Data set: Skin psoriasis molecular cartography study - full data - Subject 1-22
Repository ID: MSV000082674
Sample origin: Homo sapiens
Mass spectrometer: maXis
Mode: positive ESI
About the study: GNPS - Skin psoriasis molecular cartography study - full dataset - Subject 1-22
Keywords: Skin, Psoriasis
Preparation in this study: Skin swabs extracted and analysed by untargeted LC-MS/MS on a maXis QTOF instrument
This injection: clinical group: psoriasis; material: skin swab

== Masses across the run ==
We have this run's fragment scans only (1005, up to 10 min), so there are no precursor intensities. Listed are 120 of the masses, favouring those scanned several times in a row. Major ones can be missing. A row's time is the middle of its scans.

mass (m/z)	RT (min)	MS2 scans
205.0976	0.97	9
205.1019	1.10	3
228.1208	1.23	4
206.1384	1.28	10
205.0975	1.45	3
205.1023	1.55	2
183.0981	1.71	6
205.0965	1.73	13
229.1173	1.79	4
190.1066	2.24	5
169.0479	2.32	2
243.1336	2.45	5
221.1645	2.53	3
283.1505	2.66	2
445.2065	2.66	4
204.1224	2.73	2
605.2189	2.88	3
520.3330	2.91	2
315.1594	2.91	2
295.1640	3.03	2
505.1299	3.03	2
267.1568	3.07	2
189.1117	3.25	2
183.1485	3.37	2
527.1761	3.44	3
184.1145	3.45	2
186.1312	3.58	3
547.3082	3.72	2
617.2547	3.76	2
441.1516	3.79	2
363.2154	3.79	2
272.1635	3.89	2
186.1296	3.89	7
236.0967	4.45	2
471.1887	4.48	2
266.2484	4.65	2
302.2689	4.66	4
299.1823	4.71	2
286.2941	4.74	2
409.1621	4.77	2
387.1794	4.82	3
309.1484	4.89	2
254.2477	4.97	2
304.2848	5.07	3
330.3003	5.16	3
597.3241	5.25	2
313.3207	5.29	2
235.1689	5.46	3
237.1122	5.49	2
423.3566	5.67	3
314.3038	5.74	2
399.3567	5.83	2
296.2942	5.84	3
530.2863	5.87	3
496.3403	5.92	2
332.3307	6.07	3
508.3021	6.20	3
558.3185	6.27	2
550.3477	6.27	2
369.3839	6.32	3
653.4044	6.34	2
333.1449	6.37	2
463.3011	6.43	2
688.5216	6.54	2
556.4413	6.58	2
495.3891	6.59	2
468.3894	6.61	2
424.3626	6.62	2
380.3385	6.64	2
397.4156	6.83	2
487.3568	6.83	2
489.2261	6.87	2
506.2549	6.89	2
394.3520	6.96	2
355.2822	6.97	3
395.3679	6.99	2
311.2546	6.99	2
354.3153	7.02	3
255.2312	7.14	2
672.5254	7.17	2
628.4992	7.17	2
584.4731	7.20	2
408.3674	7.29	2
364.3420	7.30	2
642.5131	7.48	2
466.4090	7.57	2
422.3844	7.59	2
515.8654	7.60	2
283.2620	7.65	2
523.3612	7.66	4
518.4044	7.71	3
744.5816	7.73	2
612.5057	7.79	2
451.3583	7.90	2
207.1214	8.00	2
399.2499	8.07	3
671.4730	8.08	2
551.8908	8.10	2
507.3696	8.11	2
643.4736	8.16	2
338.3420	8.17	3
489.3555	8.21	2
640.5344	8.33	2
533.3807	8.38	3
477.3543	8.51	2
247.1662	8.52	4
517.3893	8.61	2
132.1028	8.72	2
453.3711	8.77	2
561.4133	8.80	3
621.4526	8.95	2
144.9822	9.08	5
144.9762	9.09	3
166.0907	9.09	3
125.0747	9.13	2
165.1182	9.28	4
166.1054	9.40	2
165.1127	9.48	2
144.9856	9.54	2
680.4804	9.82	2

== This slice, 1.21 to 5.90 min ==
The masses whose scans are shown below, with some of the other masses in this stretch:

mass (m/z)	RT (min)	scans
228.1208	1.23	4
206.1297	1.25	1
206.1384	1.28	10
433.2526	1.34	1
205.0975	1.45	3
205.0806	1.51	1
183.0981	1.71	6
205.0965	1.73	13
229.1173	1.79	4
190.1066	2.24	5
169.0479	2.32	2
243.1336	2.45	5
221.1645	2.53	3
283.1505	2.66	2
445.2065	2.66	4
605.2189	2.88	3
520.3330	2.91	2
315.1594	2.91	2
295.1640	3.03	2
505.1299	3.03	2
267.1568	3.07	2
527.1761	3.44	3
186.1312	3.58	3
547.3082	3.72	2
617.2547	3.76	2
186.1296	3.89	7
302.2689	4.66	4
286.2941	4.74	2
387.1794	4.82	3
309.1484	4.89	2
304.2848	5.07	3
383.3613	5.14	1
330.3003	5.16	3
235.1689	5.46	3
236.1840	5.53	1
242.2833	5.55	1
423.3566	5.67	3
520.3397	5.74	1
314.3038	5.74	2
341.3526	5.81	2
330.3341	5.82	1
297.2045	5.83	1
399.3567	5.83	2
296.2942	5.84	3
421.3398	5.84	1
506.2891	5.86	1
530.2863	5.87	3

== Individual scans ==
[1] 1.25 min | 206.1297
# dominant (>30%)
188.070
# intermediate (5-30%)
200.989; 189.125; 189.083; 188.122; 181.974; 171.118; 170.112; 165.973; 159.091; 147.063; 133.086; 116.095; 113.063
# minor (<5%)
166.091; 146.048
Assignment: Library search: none. No formula scored well. Fragments with one fitting formula: 159.091 C10H11N2+.

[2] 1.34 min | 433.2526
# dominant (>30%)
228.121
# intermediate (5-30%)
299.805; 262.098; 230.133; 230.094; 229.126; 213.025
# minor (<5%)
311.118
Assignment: Likely Dexpanthenol, CC(C)(CO)C(O)C(=O)NCCCO (C9H19NO4, [2M+Na]+). Another ion of the same compound would help confirm this. Confidence 0.86.
Peaks: 228.121 C9H19NNaO4+

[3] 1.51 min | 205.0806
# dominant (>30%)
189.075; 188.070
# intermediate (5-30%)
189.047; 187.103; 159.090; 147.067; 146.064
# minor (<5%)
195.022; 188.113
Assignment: Tentative composition C6H10N6NaO+. Another ion of the same compound would help confirm this. Much of the strong signal is not assigned to this ion.

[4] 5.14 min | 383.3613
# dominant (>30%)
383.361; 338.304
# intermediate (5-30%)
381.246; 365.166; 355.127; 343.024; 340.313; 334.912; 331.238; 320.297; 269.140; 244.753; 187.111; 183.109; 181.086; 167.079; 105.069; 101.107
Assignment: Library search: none. No formula scored well. Losses from the precursor: C2H7N to 338.304. Fragments with one fitting formula: 101.107 C5H13N2+.

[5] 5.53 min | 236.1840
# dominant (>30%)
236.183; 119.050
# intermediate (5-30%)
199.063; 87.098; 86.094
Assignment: C14H23N2O+; most likely C14H22N2O as [M+H]+. No structure assigned. What was isolated is the M+1 isotope of that ion. Confidence 0.72.

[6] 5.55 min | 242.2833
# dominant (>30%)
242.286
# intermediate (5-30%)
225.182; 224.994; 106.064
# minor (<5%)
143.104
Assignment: Tentative composition C16H36N+.

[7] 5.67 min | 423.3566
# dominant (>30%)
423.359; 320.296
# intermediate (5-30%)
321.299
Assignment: Tentative composition C25H47N2O3+. This scan alone may not settle the call. Confidence 0.72.
Candidates for C25H46N2O3 [M+H]+, with the chance of each: 0.28 CCCCCC=CCC=CCCCCCCCC(=O)NCCC[N+](C)(C)CC(=O)[O-] | 0.72 other
Peaks: 320.296 C21H38NO+ | 423.359 precursor

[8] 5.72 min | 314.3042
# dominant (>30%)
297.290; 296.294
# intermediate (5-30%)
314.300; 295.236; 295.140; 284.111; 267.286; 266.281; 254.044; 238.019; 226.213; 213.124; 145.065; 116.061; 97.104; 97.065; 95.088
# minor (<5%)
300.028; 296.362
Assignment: C19H40NO2+; most likely C19H39NO2 as [M+H]+. No structure assigned.

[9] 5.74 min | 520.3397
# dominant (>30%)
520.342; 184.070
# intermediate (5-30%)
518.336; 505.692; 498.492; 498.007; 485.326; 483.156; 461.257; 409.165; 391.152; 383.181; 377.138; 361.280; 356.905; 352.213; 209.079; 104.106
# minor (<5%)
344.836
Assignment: Tentative composition C26H51NO7P+.

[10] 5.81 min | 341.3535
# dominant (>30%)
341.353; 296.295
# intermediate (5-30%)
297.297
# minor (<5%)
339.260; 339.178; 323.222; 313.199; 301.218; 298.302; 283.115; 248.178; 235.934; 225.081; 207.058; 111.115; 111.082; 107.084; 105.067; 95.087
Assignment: Tentative composition C21H45N2O+. Confidence 0.58.
Candidates for C21H44N2O [M+H]+, with the chance of each: 0.20 N-[2-(dimethylamino)ethyl]heptadecanamide, CCCCCCCCCCCCCCCCC(=O)NCCN(C)C | 0.16 N-[3-(dimethylamino)propyl]hexadecanamide, CCCCCCCCCCCCCCCC(=O)NCCCN(C)C | 0.05 N-[2-(dimethylamino)ethyl]-N-methylhexadecanamide, CCCCCCCCCCCCCCCC(=O)N(C)CCN(C)C | 0.59 other
Peaks: 95.087 C7H11+ | 296.295 C19H38NO+ (loss of C2H7N) | 341.353 precursor

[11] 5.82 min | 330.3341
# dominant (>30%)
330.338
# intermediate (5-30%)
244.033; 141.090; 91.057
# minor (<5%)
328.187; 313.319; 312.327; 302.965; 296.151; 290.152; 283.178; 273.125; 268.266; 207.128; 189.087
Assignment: Tentative composition C20H44NO2+. This scan alone may not settle the call.

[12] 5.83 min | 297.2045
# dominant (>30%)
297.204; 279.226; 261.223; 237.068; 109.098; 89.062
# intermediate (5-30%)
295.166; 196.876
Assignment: Composition C15H30NaO4+; not identified further. Another ion of the same compound would help confirm this.

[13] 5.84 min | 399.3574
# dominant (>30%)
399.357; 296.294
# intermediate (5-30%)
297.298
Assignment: [M+H]+ of C23H46N2O3; probably pendecamaine, CCCCCCCCCCCCCCCC(=O)NCCC[N+](C)(C)CC(=O)[O-] or a near isomer. Confidence 0.80. Likely class: Carboxylic acids and derivatives.
Peaks: 296.294 C19H38NO+ | 399.357 precursor

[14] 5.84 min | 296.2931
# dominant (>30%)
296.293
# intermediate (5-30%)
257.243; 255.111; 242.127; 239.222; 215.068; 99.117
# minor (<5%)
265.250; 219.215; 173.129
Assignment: Tentative composition C19H38NO+. This scan alone may not settle the call.

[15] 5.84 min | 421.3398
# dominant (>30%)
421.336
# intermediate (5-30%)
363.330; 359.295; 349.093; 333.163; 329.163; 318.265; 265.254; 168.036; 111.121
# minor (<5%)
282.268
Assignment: Elutes with scan 13, and together they fit one molecule, C23H46N2O3, as [M+H]+ there and [M+Na]+ here. The ion is then C23H46N2NaO3+.

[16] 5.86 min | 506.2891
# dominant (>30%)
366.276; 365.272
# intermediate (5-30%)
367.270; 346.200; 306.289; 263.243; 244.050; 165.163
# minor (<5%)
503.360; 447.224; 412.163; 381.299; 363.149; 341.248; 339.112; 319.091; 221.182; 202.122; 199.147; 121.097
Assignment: Tentative composition C24H45NO8P+. This scan alone may not settle the call.

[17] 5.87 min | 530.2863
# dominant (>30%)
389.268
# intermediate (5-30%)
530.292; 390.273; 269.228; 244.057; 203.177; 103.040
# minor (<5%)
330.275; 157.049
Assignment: Composition C26H45NO8P+; not identified further. Confidence 0.99. Likely class: Glycerophospholipids.
Peaks: 244.057 C6H15NO7P+ | 269.228 C20H29+ | 389.268 C24H37O4+ | 530.292 precursor

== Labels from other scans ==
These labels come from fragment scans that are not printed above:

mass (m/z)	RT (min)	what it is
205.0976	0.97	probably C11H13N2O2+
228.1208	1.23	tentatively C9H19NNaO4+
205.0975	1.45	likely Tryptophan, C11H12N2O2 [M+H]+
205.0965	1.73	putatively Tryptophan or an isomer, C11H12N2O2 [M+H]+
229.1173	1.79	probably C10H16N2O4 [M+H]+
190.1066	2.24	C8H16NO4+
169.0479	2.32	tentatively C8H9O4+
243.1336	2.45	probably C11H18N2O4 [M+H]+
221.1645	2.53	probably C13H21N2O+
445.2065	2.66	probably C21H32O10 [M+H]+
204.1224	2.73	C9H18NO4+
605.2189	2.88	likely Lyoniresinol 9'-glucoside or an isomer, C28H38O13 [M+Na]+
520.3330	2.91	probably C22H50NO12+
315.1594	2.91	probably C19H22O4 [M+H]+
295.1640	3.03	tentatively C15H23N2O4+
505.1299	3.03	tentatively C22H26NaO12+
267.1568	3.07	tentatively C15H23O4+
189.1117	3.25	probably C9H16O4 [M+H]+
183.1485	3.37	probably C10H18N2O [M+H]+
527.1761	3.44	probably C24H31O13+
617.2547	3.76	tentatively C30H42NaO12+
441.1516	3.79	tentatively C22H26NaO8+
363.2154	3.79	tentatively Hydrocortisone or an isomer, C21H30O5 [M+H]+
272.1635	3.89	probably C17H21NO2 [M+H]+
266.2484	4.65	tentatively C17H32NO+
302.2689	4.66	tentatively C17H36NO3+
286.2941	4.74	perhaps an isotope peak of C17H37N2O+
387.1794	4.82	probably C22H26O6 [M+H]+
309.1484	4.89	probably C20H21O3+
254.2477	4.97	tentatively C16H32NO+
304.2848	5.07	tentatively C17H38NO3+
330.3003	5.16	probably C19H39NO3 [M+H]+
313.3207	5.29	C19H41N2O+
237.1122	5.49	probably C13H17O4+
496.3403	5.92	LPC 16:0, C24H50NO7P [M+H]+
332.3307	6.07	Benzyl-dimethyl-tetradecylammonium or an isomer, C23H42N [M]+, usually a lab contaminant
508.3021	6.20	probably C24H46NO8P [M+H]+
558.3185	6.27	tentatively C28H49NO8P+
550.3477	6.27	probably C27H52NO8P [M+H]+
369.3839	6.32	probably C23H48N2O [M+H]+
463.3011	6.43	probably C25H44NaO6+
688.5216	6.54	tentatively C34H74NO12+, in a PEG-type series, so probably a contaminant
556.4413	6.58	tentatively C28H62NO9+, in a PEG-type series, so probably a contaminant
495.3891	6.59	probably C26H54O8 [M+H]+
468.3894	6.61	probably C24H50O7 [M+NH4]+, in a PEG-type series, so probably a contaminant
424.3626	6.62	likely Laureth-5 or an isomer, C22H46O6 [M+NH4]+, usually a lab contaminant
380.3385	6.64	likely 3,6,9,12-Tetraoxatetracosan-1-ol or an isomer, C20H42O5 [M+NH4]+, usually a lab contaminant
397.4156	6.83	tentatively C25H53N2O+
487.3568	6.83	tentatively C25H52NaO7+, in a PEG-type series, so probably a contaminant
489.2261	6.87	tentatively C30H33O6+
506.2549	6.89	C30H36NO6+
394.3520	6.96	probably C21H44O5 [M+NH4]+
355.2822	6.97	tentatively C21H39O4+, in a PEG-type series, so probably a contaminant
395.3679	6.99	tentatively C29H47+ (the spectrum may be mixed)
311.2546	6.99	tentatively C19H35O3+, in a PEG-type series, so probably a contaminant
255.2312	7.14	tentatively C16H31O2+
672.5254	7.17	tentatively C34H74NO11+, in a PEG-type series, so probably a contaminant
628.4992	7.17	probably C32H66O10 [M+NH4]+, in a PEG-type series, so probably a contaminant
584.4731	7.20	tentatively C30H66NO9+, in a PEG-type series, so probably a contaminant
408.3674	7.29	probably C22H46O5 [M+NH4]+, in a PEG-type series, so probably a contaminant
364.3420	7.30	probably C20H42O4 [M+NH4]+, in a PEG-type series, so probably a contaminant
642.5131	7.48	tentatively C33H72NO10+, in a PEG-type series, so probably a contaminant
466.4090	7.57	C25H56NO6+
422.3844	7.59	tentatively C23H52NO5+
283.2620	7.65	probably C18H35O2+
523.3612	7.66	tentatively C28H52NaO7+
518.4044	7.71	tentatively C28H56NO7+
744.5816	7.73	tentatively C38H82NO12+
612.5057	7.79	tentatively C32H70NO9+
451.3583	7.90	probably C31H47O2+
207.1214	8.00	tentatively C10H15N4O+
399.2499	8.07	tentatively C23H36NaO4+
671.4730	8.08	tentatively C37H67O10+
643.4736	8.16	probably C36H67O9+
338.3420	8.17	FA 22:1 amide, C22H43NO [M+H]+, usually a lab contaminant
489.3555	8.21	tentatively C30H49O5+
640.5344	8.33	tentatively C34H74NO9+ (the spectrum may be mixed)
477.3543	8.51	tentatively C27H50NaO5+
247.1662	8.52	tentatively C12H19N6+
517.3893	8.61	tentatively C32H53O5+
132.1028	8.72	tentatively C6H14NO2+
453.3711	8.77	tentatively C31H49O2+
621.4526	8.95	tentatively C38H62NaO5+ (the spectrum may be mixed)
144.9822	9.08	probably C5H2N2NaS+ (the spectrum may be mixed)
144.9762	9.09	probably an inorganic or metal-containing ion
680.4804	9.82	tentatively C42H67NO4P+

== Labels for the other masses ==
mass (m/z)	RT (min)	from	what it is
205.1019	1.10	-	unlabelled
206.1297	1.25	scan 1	unlabelled
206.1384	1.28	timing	probably [M+H]+ of the molecule that gives 433.2526 (likely Dexpanthenol)
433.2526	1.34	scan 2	likely Dexpanthenol, C9H19NO4 [2M+Na]+
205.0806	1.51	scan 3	tentatively C6H10N6NaO+ (the spectrum may be mixed)
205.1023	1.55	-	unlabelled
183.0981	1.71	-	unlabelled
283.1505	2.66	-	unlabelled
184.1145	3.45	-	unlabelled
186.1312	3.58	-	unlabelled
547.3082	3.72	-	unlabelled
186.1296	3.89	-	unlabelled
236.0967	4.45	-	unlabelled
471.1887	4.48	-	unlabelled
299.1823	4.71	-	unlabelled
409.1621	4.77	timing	probably [M+Na]+ of the molecule that gives 387.1794 (C22H26O6)
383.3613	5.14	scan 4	unlabelled
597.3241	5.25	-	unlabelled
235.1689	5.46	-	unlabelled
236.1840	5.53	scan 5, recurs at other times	perhaps an isotope peak of C14H23N2O+ (perhaps background, or a peak's tail)
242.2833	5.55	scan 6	tentatively C16H36N+
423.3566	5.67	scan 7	tentatively C25H47N2O3+
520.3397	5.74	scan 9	tentatively C26H51NO7P+
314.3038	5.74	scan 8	probably C19H39NO2 [M+H]+
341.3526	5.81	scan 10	tentatively C21H45N2O+
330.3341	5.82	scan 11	tentatively C20H44NO2+
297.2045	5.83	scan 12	probably C15H30NaO4+
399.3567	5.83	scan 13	likely pendecamaine or an isomer, C23H46N2O3 [M+H]+, usually a lab contaminant
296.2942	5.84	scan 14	tentatively C19H38NO+
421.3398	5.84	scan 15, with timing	probably [M+Na]+ of the molecule that gives 399.3567 (likely pendecamaine or an isomer), usually a lab contaminant
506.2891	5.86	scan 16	tentatively C24H45NO8P+
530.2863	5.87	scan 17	C26H45NO8P+
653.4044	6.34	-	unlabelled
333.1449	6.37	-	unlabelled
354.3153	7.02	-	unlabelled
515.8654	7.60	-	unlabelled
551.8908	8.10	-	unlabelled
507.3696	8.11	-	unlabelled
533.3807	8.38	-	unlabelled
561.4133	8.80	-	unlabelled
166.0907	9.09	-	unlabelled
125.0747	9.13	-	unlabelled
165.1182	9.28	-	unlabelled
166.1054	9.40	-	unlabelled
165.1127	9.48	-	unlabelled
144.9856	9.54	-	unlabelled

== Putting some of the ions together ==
- At 1.34 min, 2 masses probably come from one molecule, likely Dexpanthenol (C9H19NO4): 433.2526 [2M+Na]+ and 206.1384 [M+H]+.
- At 4.82 min, 2 masses probably come from one molecule, C22H26O6: 387.1794 [M+H]+ and 409.1621 [M+Na]+.
- At 5.83 min, 2 masses probably come from one molecule, likely pendecamaine or an isomer (C23H46N2O3), usually a lab contaminant: 399.3567 [M+H]+ and 421.3398 [M+Na]+.